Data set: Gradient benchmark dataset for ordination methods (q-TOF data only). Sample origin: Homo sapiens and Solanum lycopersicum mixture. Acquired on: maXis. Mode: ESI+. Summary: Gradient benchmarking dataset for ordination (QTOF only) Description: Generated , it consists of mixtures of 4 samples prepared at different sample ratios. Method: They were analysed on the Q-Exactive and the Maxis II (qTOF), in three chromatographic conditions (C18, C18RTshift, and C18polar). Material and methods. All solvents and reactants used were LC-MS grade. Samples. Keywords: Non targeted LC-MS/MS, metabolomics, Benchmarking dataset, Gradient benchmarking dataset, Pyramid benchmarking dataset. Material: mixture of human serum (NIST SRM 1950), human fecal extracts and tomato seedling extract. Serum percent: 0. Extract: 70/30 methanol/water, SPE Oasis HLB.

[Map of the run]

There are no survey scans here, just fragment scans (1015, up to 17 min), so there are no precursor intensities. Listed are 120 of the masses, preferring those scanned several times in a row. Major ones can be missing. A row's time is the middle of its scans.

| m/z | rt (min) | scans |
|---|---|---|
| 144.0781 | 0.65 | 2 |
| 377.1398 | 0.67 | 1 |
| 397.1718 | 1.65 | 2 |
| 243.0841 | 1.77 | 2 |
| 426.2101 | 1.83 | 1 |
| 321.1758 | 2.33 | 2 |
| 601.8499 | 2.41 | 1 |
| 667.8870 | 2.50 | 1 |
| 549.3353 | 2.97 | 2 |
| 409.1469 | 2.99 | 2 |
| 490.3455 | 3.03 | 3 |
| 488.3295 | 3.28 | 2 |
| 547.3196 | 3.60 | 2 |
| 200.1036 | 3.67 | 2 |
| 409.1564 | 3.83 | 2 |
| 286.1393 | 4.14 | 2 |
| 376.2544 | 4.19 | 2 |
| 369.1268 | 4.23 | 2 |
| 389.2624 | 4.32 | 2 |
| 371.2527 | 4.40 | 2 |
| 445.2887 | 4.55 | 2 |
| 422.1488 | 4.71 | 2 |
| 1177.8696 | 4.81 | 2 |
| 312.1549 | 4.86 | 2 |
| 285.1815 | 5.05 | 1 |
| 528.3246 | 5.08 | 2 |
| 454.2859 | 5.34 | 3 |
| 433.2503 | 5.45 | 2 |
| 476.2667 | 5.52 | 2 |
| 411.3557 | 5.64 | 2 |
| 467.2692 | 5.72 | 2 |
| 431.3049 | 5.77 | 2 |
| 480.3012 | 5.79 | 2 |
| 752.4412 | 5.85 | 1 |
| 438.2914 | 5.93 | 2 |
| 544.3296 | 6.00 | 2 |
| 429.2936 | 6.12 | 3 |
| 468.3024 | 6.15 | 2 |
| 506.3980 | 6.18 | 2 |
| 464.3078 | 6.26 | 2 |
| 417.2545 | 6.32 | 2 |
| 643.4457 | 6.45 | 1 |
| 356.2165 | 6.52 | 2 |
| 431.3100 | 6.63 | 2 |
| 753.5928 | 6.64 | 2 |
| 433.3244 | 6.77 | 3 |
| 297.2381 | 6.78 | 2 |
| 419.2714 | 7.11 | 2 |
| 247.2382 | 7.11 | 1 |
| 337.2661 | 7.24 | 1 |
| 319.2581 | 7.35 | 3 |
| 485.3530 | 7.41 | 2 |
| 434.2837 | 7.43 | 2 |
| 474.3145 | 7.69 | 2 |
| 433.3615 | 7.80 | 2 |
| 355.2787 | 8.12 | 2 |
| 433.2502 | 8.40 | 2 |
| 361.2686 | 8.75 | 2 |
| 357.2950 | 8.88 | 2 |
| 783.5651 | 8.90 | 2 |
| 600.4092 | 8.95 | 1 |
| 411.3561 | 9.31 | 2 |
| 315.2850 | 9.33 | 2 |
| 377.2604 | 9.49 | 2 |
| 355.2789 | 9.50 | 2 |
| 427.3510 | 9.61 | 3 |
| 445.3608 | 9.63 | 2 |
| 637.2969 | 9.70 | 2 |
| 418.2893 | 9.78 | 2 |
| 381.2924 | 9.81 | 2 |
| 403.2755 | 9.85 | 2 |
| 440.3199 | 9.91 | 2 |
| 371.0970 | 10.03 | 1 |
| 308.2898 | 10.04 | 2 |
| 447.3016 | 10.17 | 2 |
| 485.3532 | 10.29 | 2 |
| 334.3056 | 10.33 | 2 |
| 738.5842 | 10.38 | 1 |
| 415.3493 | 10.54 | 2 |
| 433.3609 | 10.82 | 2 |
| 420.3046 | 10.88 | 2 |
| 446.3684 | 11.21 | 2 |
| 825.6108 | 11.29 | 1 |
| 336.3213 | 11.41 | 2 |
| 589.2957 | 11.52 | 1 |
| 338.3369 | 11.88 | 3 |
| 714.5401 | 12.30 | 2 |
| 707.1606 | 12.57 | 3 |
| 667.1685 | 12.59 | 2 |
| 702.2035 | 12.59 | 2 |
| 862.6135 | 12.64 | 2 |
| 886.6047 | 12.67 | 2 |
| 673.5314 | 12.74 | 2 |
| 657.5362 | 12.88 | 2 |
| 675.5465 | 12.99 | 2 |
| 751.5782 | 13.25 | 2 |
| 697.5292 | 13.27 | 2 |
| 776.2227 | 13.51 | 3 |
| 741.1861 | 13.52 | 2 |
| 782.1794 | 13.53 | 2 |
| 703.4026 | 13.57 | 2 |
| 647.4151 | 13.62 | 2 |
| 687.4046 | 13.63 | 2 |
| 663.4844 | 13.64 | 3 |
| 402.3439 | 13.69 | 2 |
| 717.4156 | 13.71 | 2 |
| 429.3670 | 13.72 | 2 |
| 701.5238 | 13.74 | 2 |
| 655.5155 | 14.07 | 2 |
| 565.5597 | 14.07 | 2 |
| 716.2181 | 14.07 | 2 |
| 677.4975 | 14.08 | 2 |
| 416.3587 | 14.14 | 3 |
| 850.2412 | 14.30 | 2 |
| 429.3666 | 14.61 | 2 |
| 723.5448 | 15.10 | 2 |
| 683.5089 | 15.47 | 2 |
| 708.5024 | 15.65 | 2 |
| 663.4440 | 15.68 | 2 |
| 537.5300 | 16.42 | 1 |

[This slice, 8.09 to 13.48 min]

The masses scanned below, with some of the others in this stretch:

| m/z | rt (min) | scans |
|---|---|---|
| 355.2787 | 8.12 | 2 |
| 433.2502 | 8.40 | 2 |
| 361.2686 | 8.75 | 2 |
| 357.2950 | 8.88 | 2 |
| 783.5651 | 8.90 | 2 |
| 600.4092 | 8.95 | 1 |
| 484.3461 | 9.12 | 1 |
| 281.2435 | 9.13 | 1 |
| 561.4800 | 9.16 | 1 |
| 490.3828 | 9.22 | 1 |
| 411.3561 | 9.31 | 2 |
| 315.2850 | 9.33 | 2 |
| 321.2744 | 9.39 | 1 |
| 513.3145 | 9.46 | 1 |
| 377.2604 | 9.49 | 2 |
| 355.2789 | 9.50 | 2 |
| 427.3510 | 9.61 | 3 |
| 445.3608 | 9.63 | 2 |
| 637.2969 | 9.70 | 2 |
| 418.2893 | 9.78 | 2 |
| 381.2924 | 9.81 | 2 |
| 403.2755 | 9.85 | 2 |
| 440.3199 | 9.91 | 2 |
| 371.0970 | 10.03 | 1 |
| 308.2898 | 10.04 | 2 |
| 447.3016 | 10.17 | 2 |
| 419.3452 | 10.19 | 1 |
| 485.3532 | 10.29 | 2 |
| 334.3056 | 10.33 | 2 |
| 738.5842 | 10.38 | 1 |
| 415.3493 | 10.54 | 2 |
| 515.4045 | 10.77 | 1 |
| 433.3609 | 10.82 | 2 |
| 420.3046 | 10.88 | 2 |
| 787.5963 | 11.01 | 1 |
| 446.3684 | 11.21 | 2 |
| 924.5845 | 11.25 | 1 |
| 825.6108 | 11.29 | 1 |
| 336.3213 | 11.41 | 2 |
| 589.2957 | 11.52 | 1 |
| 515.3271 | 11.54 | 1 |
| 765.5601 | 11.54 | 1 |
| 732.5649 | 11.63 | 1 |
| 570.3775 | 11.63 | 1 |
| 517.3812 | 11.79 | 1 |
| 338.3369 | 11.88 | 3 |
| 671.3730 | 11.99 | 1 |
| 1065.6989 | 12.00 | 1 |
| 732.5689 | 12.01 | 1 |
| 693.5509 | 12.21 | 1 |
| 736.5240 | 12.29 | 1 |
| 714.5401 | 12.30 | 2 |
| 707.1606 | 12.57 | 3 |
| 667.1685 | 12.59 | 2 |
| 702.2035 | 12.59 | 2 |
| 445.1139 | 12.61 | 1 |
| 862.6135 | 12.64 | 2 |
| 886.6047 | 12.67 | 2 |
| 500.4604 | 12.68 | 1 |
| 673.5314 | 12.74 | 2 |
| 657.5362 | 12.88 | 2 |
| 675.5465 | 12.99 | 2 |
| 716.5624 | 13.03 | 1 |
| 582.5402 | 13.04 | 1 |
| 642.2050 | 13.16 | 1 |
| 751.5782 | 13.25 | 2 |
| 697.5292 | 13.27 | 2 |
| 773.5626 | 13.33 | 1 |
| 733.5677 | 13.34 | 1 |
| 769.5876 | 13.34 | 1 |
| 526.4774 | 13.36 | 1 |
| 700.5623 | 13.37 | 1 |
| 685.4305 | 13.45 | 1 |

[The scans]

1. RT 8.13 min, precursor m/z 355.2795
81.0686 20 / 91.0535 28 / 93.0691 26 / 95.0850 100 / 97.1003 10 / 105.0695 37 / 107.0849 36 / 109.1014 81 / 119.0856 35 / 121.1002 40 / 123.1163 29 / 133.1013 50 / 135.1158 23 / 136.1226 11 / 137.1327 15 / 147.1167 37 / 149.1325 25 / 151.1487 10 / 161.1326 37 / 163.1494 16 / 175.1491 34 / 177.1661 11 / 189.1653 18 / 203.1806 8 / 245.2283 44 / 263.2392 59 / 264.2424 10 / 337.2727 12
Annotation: Likely formula C21H38O4 ([M+H]+, ion C21H39O4+).
Annotated peaks:
- 81.0686: C6H9+
- 91.0535: C7H7+
- 93.0691: C7H9+
- 95.0850: C7H11+
- 97.1003: C7H13+
- 105.0695: C8H9+
- 107.0849: C8H11+
- 109.1014: C8H13+
- 119.0856: C9H11+
- 121.1002: C9H13+
- 123.1163: C9H15+
- 133.1013: C10H13+
- 135.1158: C10H15+
- 137.1327: C10H17+
- 147.1167: C11H15+
- 149.1325: C11H17+
- 151.1487: C11H19+
- 161.1326: C12H17+
- 163.1494: C12H19+ loss of C9H20O4
- 175.1491: C13H19+
- 189.1653: C14H21+
- 245.2283: C18H29+
- 263.2392: C18H31O+ loss of C3H8O3
- 337.2727: C21H37O3+ loss of H2O

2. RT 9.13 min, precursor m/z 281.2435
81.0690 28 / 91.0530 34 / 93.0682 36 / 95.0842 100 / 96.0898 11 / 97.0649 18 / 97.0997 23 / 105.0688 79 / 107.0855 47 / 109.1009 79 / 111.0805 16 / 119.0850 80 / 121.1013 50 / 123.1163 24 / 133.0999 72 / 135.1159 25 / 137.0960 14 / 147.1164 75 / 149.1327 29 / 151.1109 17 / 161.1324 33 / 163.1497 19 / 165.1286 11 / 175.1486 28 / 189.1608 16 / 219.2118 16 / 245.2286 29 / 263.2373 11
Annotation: Likely formula C18H32O2 ([M+H]+, ion C18H33O2+).
Annotated peaks:
- 81.0690: C6H9+
- 91.0530: C7H7+
- 93.0682: C7H9+ loss of C11H24O2
- 95.0842: C7H11+ loss of C11H22O2
- 97.0649: C6H9O+ loss of C12H24O
- 97.0997: C7H13+ loss of C11H20O2
- 105.0688: C8H9+
- 107.0855: C8H11+ loss of C10H22O2
- 109.1009: C8H13+ loss of C10H20O2
- 111.0805: C7H11O+ loss of C11H22O
- 119.0850: C9H11+
- 121.1013: C9H13+ loss of C9H20O2
- 123.1163: C9H15+ loss of C9H18O2
- 133.0999: C10H13+
- 135.1159: C10H15+ loss of C8H18O2
- 137.0960: C9H13O+ loss of C9H20O
- 147.1164: C11H15+
- 149.1327: C11H17+ loss of C7H16O2
- 151.1109: C10H15O+ loss of C8H18O
- 163.1497: C12H19+ loss of C6H14O2
- 165.1286: C11H17O+ loss of C7H16O
- 219.2118: C16H27+ loss of C2H6O2
- 245.2286: C18H29+ loss of 2 H2O
- 263.2373: C18H31O+ loss of H2O

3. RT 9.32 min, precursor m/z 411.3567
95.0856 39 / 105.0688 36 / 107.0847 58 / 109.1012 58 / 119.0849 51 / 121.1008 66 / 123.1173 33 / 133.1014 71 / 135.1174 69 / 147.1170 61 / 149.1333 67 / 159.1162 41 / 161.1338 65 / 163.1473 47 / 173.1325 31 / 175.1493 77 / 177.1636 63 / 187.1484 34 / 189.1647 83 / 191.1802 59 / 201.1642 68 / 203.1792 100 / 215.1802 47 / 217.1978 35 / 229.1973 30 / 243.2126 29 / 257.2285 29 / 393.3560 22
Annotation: Likely formula C29H46O ([M+H]+, ion C29H47O+). Class: Prenol lipids.
Ranked candidates for C29H46O [M+H]+:
- CC1(C)CCC2CCC3(C)C(=CCC4C5(C)CCC(=O)C(C)(C)C5CCC43C)C2C1 0.16
- CC1CCC2(C)CCC3(C)C(=CCC4C5(C)CCC(=O)C(C)C5CCC43C)C2C1C 0.03
- something else 0.81
Annotated peaks:
- 95.0856: C7H11+
- 105.0688: C8H9+
- 107.0847: C8H11+
- 109.1012: C8H13+
- 119.0849: C9H11+
- 121.1008: C9H13+
- 123.1173: C9H15+
- 133.1014: C10H13+
- 135.1174: C10H15+
- 147.1170: C11H15+
- 149.1333: C11H17+
- 159.1162: C12H15+
- 161.1338: C12H17+
- 163.1473: C12H19+
- 173.1325: C13H17+
- 175.1493: C13H19+
- 177.1636: C13H21+
- 187.1484: C14H19+
- 189.1647: C14H21+
- 191.1802: C14H23+
- 201.1642: C15H21+
- 203.1792: C15H23+
- 215.1802: C16H23+ loss of C13H24O
- 229.1973: C17H25+ loss of C12H22O
- 243.2126: C18H27+ loss of C11H20O
- 257.2285: C19H29+ loss of C10H18O
- 393.3560: C29H45+ loss of H2O

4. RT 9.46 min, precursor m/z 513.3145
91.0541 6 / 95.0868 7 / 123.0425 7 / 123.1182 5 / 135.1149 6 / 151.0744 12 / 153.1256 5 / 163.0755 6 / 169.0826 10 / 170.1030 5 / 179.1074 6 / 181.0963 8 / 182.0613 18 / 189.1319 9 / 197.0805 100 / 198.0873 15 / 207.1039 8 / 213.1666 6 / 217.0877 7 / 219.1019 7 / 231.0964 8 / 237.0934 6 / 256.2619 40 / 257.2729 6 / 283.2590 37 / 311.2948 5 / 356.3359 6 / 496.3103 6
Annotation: A weak lead: LPG 18:0, C24H49O9P, [M+H]+. This scan alone may not settle the call.
Annotated peaks:
- 91.0541: C7H7+
- 95.0868: C7H11+
- 123.0425: C7H7O2+
- 123.1182: C9H15+
- 135.1149: C10H15+
- 151.0744: C9H11O2+
- 153.1256: C10H17O+
- 163.0755: C10H11O2+
- 179.1074: C11H15O2+
- 197.0805: C10H13O4+
- 217.0877: C13H13O3+
- 219.1019: C13H15O3+
- 231.0964: C7H20O6P+
- 311.2948: C20H39O2+

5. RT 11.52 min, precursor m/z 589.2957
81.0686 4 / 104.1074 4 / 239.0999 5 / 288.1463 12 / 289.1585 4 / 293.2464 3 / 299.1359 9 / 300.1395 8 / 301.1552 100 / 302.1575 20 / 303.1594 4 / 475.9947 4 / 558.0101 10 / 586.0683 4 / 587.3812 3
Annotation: Likely formula C33H40N4O6 ([M+H]+, ion C33H41N4O6+).
Ranked candidates for C33H40N4O6 [M+H]+:
- CCC1=C(C)C(=Cc2[nH]c(Cc3[nH]c(C=C4NC(=O)C(CC)=C4C)c(C)c3CCC(=O)O)c(CCC(=O)O)c2C)NC1=O 0.25
- CCC1=C(C)C(=Cc2[nH]c(Cc3[nH]c(C=C4NC(=O)C(C)=C4CC)c(C)c3CCC(=O)O)c(CCC(=O)O)c2C)NC1=O 0.20
- CCC1=C(C)C(=O)N=C1Cc1[nH]c(Cc2[nH]c(CC3=NC(=O)C(C)=C3CC)c(C)c2CCC(=O)O)c(CCC(=O)O)c1C 0.06
- CCC1=C(C)C(=O)NC1=Cc1[nH]c(Cc2[nH]c(CC3=NC(=O)C(C)=C3CC)c(CCC(=O)O)c2C)c(C)c1CCC(=O)O 0.04
- something else 0.45
Annotated peaks:
- 289.1585: C21H21O+
- 300.1395: C21H18NO+

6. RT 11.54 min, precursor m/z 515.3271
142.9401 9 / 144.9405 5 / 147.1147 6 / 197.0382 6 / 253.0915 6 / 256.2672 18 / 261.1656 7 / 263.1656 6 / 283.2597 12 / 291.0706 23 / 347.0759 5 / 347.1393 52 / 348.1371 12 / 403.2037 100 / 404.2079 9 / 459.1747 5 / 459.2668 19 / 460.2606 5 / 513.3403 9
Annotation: Likely formula C31H47O4P ([M+H]+, ion C31H48O4P+).
Ranked candidates for C31H47O4P [M+H]+:
- CC(=O)CP(=O)(Oc1ccc(C(C)(C)C)cc1C(C)(C)C)Oc1ccc(C(C)(C)C)cc1C(C)(C)C (in silico) 0.06
- CC(C)(C)c1cc2c(c(C(C)(C)C)c1)OP(=O)(O)Oc1c(cc(C(C)(C)C)cc1C(C)(C)C)CCC2 0.06
- something else 0.88
Annotated peaks:
- 261.1656: C20H21+
- 347.1393: C19H24O4P+ loss of C12H24
- 403.2037: C23H32O4P+ loss of C8H16
- 459.2668: C27H40O4P+ loss of C4H8

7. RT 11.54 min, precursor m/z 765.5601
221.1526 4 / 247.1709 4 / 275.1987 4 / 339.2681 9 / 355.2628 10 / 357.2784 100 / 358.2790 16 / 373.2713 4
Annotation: Best ion formula, uncertain: C48H77O7+.
Annotated peaks:
- 275.1987: C18H27O2+
- 339.2681: C24H35O+
- 355.2628: C24H35O2+
- 357.2784: C24H37O2+

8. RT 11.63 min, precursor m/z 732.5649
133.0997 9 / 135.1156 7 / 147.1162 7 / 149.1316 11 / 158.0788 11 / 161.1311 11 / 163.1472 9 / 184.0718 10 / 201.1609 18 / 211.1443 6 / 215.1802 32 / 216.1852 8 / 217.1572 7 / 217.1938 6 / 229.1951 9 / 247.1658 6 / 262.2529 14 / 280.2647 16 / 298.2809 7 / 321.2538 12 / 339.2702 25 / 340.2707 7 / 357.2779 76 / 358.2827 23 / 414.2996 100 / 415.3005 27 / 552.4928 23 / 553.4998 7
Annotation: Likely formula C40H77NO10 ([M+H]+, ion C40H78NO10+). This scan alone may not settle the call.
Annotated peaks:
- 133.0997: C10H13+
- 135.1156: C10H15+
- 147.1162: C11H15+
- 149.1316: C11H17+
- 161.1311: C12H17+
- 163.1472: C12H19+
- 215.1802: C16H23+
- 217.1572: C15H21O+
- 217.1938: C16H25+
- 229.1951: C17H25+
- 262.2529: C18H32N+
- 280.2647: C18H34NO+
- 321.2538: C24H33+
- 339.2702: C24H35O+
- 357.2779: C24H37O2+
- 552.4928: C34H66NO4+ loss of C6H12O6
- 553.4998: C38H65O2+

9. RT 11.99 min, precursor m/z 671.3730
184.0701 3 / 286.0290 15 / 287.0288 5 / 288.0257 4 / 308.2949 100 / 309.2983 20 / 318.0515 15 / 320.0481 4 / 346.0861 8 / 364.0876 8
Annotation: Best ion formula, uncertain: C38H56ClN2O6+.
Ranked candidates for C38H55ClN2O6 [M+H]+:
- CCCCCCCCC=CCCCCCCCC(=O)NCCOCc1nc(C)c(C(=O)OC)c(-c2ccccc2Cl)c1C(=O)OCC (in silico) 0.21
- something else 0.79
Annotated peaks:
- 308.2949: C20H38NO+
- 364.0876: C25H15ClN+

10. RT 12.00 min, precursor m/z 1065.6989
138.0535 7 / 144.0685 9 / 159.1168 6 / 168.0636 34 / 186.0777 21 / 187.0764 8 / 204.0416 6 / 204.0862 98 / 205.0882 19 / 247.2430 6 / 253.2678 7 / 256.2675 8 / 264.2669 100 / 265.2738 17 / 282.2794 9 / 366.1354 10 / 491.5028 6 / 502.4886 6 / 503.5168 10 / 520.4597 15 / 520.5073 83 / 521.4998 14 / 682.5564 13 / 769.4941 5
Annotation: Tentatively CCCCCCCCCCCCCC=CC(O)C(COC1OC(CO)C(OC2OC(CO)C(O)C(OC3OC(CO)C(O)C(O)C3NC(C)=O)C2O)C(O)C1O)NC(=O)CCCCCCCCCCCCCCC or a related isomer (C54H100N2O18, [M+H]+). Class: Sphingolipids.
Ranked candidates for C54H100N2O18 [M+H]+:
- CCCCCCCCCCCCCC=CC(O)C(COC1OC(CO)C(OC2OC(CO)C(O)C(OC3OC(CO)C(O)C(O)C3NC(C)=O)C2O)C(O)C1O)NC(=O)CCCCCCCCCCCCCCC 0.18
- GA2 d18:1/16:0, CCCCCCCCCCCCCC=CC(O)C(COC1OC(CO)C(OC2OC(CO)C(OC3OC(CO)C(O)C(O)C3NC(C)=O)C(O)C2O)C(O)C1O)NC(=O)CCCCCCCCCCCCCCC 0.17
- something else 0.65
Annotated peaks:
- 138.0535: C7H8NO2+
- 159.1168: C12H15+
- 168.0636: C8H10NO3+
- 186.0777: C8H12NO4+
- 187.0764: C12H11O2+
- 204.0862: C8H14NO5+
- 247.2430: C18H31+
- 264.2669: C18H34N+
- 282.2794: C18H36NO+
- 502.4886: C30H64NO4+
- 503.5168: C35H67O+
- 682.5564: C40H76NO7+
- 769.4941: C38H73O15+

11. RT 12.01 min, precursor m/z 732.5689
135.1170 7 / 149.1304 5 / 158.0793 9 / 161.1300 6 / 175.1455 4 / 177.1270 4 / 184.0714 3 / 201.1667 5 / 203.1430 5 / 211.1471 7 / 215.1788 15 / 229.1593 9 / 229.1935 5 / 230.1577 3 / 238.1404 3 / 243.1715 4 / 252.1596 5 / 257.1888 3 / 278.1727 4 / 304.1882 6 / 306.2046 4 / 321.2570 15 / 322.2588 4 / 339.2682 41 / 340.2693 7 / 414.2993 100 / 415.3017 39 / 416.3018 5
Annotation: Likely formula C44H77NO7 ([M+H]+, ion C44H78NO7+).
Ranked candidates for C44H77NO7 [M+H]+:
- CCCCCCC(O)CCCCCCCCCCC(=O)OC1CCC2(C)C(CCC3C2CC(O)C2(C)C(C(C)CCC(=O)NCC(=O)O)CCC32)C1 (in silico) 0.16
- something else 0.84
Annotated peaks:
- 135.1170: C10H15+
- 158.0793: C7H12NO3+
- 177.1270: C12H17O+
- 203.1430: C14H19O+
- 211.1471: C16H19+
- 215.1788: C16H23+
- 229.1593: C16H21O+
- 229.1935: C17H25+
- 243.1715: C17H23O+
- 252.1596: C14H22NO3+
- 321.2570: C24H33+
- 339.2682: C24H35O+
- 414.2993: C26H40NO3+

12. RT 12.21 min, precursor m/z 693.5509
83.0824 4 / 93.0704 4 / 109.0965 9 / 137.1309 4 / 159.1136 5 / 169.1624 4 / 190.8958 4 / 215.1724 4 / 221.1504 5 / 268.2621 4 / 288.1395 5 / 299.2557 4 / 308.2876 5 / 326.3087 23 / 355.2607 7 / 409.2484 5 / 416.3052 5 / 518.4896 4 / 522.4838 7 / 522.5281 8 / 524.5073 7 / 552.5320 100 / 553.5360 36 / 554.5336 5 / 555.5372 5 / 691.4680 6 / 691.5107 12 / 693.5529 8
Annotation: Probably PE-Cer 35:0;O3, C37H77N2O7P, as [M+H]+. This scan alone may not settle the call.
Annotated peaks:
- 93.0704: C7H9+
- 159.1136: C7H15N2O2+
- 221.1504: C9H21N2O4+
- 268.2621: C17H34NO+
- 299.2557: C18H35O3+
- 409.2484: C18H38N2O6P+
- 522.4838: C33H64NO3+
- 552.5320: C35H70NO3+ loss of C2H8NO4P
- 693.5529: C37H78N2O7P+ precursor

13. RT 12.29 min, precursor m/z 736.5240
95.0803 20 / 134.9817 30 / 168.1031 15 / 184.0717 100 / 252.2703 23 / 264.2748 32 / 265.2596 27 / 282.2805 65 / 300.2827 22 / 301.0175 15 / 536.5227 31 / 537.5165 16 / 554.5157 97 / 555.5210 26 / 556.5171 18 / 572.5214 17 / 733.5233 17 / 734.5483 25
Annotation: Best ion formula, uncertain: C42H75NO7P+. This scan alone may not settle the call.
Annotated peaks:
- 168.1031: C9H14NO2+
- 184.0717: C5H15NO4P+
- 252.2703: C17H34N+
- 282.2805: C18H36NO+
- 536.5227: C38H66N+
- 554.5157: C34H68NO4+ loss of C8H7O3P

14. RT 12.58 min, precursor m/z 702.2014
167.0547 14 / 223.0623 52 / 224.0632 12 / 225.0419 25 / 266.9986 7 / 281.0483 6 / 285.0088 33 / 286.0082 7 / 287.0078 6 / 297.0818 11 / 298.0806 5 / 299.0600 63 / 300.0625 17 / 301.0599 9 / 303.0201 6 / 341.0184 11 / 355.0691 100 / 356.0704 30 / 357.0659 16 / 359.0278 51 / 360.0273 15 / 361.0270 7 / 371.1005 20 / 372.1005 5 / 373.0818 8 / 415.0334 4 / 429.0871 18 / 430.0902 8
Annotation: Likely siloxane background ion.

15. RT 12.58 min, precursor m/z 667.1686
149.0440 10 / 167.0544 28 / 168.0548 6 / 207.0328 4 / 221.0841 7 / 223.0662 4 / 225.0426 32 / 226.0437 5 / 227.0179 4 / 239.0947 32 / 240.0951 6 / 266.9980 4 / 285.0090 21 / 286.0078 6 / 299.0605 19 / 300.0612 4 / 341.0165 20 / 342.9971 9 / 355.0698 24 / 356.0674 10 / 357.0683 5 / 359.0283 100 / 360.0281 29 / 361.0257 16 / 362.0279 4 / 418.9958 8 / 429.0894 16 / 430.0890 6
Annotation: Likely siloxane background ion.

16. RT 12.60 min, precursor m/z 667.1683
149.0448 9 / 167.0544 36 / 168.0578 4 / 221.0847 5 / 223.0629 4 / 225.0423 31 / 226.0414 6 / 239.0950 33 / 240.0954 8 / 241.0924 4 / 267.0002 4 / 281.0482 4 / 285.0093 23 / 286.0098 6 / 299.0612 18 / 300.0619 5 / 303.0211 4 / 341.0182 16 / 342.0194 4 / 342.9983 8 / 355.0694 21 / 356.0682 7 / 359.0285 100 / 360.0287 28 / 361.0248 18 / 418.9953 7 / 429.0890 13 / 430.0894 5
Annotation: Likely siloxane background ion.

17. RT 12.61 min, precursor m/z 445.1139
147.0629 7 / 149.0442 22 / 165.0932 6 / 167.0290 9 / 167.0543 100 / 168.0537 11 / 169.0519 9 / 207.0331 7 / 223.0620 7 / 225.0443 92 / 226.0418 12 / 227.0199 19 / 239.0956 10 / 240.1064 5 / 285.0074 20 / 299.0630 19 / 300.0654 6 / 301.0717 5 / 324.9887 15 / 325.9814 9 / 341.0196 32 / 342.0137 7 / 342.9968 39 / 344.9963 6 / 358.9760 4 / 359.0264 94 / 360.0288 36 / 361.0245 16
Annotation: Likely siloxane background ion.

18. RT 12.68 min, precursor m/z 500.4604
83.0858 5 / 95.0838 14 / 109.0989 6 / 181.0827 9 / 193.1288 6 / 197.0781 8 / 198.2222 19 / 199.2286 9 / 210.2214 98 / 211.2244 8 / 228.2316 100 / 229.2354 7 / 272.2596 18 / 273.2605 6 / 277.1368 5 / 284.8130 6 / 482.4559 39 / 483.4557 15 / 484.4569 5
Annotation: A weak lead: Cer 30:0;O3, C30H61NO4, [M+H]+.
Annotated peaks:
- 83.0858: C6H11+
- 95.0838: C7H11+
- 198.2222: C13H28N+
- 210.2214: C14H28N+
- 228.2316: C14H30NO+
- 272.2596: C16H34NO2+
- 482.4559: C30H60NO3+ loss of H2O

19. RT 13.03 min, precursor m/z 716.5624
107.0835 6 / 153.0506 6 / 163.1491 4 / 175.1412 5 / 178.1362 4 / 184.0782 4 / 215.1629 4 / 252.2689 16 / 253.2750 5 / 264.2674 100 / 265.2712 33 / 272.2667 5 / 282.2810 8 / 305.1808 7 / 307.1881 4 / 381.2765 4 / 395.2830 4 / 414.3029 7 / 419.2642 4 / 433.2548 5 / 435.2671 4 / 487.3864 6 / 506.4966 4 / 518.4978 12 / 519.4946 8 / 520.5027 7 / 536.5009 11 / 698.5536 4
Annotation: A weak lead: HexCer 34:1;O3, C40H77NO9, [M+H]+.
Annotated peaks:
- 107.0835: C8H11+
- 252.2689: C17H34N+
- 264.2674: C18H34N+
- 282.2810: C18H36NO+
- 419.2642: C21H39O8+
- 518.4978: C34H64NO2+ loss of C6H14O7
- 519.4946: C38H63+
- 520.5027: C34H66NO2+ loss of C6H12O7
- 536.5009: C34H66NO3+ loss of C6H12O6
- 698.5536: C40H76NO8+ loss of H2O

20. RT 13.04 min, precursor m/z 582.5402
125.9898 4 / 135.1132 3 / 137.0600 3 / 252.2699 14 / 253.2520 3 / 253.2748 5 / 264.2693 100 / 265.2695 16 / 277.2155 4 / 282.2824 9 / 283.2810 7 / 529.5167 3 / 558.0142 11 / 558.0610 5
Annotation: Likely formula C36H71NO4 ([M+H]+, ion C36H72NO4+). This scan alone may not settle the call.
Annotated peaks:
- 252.2699: C17H34N+
- 264.2693: C18H34N+

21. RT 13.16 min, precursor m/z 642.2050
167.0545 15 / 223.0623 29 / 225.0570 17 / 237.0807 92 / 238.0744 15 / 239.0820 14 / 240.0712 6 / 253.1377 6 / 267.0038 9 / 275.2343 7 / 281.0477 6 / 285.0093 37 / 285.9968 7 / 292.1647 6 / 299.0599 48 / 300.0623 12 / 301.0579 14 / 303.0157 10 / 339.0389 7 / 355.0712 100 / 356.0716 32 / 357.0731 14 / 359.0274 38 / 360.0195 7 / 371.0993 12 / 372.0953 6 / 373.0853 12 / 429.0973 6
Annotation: Likely siloxane background ion.

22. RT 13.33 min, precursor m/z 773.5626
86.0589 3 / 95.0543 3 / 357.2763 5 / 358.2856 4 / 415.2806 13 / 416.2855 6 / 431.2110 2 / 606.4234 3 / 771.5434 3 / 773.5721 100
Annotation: Best ion formula, uncertain: C48H78NaO6+. Another ion of the same compound would help confirm this.

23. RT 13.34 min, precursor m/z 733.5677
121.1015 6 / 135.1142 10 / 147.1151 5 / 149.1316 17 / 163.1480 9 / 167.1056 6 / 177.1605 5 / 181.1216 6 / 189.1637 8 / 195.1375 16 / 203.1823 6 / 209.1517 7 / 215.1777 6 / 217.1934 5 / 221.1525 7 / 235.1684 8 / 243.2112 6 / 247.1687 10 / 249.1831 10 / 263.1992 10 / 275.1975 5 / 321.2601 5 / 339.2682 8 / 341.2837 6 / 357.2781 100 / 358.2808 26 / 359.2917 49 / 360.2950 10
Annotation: Best ion formula, uncertain: C48H77O5+.
Ranked candidates:
- CCC=CCC=CCC=CCC=CCC=CCCCCCCCC(=O)OC1CCC2(C)C(CCC3C2CC(O)C2(C)C(C(C)CCC(=O)O)CCC32)C1 as [M+H]+ 0.09
- CC(CCC(=O)O)C1CCC2C3CCC4CC(OC(=O)CCC(C)C5CCC6C7CCC8CC(O)CCC8(C)C7CC(O)C56C)CCC4(C)C3CCC12C as [M+H-H2O]+ 0.08
- CC(CCC(=O)OC1CCC2(C)C(C1)CC(O)C1C2CCC2(C)C(C(C)CCC(=O)O)CCC12)C1CCC2C3C(O)CC4CCCCC4(C)C3CCC12C as [M+H-H2O]+ 0.05
- CC(CCC(=O)OC1CCC2(C)C(CCC3C2CC(O)C2(C)C(C(C)CCC(=O)O)CCC32)C1)C1CCC2C3CCC4CC(O)CCC4(C)C3CCC12C as [M+H-H2O]+ 0.05
- CC(CCC(=O)OC1CCC2(C)C(C1)CC(O)C1C2CCC2(C)C(C(C)CCC(=O)O)CCC12)C1CCC2C3CCC4CC(O)CCC4(C)C3CCC12C as [M+H-H2O]+ (in silico) 0.04
- something else 0.69
Annotated peaks:
- 121.1015: C9H13+
- 147.1151: C11H15+
- 149.1316: C11H17+
- 163.1480: C12H19+
- 167.1056: C10H15O2+
- 181.1216: C11H17O2+
- 189.1637: C14H21+
- 195.1375: C12H19O2+
- 209.1517: C13H21O2+
- 215.1777: C16H23+
- 217.1934: C16H25+
- 221.1525: C14H21O2+
- 235.1684: C15H23O2+
- 243.2112: C18H27+
- 247.1687: C16H23O2+
- 249.1831: C16H25O2+
- 263.1992: C17H27O2+
- 275.1975: C18H27O2+
- 339.2682: C24H35O+
- 341.2837: C24H37O+
- 357.2781: C24H37O2+
- 359.2917: C24H39O2+

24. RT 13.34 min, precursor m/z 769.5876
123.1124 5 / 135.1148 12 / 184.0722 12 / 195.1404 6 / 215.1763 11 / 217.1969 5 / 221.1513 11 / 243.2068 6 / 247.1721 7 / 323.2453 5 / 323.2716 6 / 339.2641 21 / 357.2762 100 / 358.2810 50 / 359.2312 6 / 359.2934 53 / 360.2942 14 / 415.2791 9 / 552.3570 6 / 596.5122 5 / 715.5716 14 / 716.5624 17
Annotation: Best ion formula, uncertain: C48H79O7+. The selected precursor is its M+2 isotope peak.

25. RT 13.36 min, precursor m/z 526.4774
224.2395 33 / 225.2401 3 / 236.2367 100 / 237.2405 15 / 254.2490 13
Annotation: Best ion formula, uncertain: C32H64NO4+.
Annotated peaks:
- 224.2395: C15H30N+
- 236.2367: C16H30N+
- 254.2490: C16H32NO+

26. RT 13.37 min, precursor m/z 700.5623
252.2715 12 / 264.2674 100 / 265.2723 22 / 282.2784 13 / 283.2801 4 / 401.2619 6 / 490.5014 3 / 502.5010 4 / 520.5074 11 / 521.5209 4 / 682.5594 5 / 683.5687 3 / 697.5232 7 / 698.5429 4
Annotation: A weak lead: HexCer 34:1;O2, C40H77NO8, [M+H]+.
Annotated peaks:
- 264.2674: C18H34N+
- 282.2784: C18H36NO+
- 520.5074: C34H66NO2+ loss of C6H12O6
- 682.5594: C40H76NO7+ loss of H2O

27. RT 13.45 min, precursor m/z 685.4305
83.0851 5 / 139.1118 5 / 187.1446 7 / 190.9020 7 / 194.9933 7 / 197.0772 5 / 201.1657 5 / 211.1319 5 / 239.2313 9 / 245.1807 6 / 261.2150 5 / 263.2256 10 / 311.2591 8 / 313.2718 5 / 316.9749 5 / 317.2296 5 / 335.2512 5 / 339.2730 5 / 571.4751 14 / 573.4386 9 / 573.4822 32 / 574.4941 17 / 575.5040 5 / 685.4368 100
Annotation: Best ion formula, uncertain: C42H63NaO4P+. Another ion of the same compound would help confirm this.

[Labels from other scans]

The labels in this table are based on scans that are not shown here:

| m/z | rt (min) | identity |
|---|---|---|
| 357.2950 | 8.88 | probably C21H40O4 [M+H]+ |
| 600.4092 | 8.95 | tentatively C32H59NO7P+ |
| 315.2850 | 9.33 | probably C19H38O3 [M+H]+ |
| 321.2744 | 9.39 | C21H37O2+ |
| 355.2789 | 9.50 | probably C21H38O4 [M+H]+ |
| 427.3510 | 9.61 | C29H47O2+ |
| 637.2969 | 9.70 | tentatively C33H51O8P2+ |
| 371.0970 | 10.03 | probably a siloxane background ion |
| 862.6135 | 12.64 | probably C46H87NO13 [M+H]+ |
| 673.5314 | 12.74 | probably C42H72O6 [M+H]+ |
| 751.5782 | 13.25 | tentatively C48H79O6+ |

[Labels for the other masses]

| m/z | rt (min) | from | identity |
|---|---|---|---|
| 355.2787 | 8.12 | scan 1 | probably C21H38O4 [M+H]+ |
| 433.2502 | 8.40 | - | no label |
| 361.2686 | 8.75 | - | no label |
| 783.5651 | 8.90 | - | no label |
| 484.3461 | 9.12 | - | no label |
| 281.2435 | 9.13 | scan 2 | probably C18H32O2 [M+H]+ |
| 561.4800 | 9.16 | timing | probably [2M+H]+ of the molecule that gives 281.2435 (C18H32O2) |
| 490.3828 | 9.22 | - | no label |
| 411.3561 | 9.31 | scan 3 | probably C29H46O [M+H]+ |
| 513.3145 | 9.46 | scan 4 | tentatively LPG 18:0, C24H49O9P [M+H]+ |
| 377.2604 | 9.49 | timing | probably [M+Na]+ of the molecule that gives 355.2789 (C21H38O4) |
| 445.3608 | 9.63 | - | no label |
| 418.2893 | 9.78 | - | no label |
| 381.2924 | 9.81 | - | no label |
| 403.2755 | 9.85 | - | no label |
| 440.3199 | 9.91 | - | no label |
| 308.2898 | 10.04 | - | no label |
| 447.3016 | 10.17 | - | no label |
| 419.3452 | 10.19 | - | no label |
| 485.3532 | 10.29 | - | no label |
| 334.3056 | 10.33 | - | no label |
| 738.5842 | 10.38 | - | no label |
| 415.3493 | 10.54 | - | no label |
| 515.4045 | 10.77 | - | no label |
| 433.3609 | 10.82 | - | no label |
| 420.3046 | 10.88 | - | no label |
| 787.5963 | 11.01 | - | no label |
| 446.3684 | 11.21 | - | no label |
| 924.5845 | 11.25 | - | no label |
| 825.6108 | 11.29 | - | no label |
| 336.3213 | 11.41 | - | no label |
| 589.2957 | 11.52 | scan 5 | probably C33H40N4O6 [M+H]+ |
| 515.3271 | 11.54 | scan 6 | probably C31H47O4P [M+H]+ |
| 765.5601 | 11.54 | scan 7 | tentatively C48H77O7+ |
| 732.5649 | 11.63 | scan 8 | probably C40H77NO10 [M+H]+ |
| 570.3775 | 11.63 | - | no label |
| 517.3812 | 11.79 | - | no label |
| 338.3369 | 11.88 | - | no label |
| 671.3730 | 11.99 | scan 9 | tentatively C38H56ClN2O6+ |
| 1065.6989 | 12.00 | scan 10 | tentatively CCCCCCCCCCCCCC=CC(O)C(COC1OC(CO)C(OC2OC(CO)C(O)C(OC3OC(CO)C(O)C(O)C3NC(C)=O)C2O)C(O)C1O)NC(=O)CCCCCCCCCCCCCCC or an isomer, C54H100N2O18 [M+H]+ |
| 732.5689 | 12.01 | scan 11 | probably C44H77NO7 [M+H]+ |
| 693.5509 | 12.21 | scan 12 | likely PE-Cer 35:0;O3, C37H77N2O7P [M+H]+ |
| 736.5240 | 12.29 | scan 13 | tentatively C42H75NO7P+ |
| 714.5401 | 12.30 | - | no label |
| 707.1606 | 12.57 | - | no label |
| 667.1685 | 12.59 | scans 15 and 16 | probably a siloxane background ion |
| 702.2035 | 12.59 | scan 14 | probably a siloxane background ion |
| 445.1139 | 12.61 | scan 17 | probably a siloxane background ion |
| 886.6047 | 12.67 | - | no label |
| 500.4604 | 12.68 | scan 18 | tentatively Cer 30:0;O3, C30H61NO4 [M+H]+ |
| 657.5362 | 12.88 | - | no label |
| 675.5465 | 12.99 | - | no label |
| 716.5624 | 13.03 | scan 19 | tentatively HexCer 34:1;O3, C40H77NO9 [M+H]+ |
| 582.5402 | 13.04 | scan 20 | probably C36H71NO4 [M+H]+ |
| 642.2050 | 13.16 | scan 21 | probably a siloxane background ion |
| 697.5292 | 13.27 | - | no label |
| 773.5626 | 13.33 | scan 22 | tentatively C48H78NaO6+ |
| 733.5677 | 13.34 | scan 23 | tentatively C48H77O5+ |
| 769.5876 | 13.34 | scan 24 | perhaps an isotope peak of C48H79O7+ |
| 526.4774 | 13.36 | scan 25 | tentatively C32H64NO4+ |
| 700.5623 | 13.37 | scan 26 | tentatively HexCer 34:1;O2, C40H77NO8 [M+H]+ |
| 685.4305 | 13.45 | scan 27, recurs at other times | tentatively C42H63NaO4P+ (perhaps background, or a peak's tail) |

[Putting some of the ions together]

- At 9.13 min, 2 masses probably come from one molecule, C18H32O2: 281.2435 [M+H]+ and 561.4800 [2M+H]+.
- At 9.50 min, 2 masses probably come from one molecule, C21H38O4: 355.2789 [M+H]+ and 377.2604 [M+Na]+.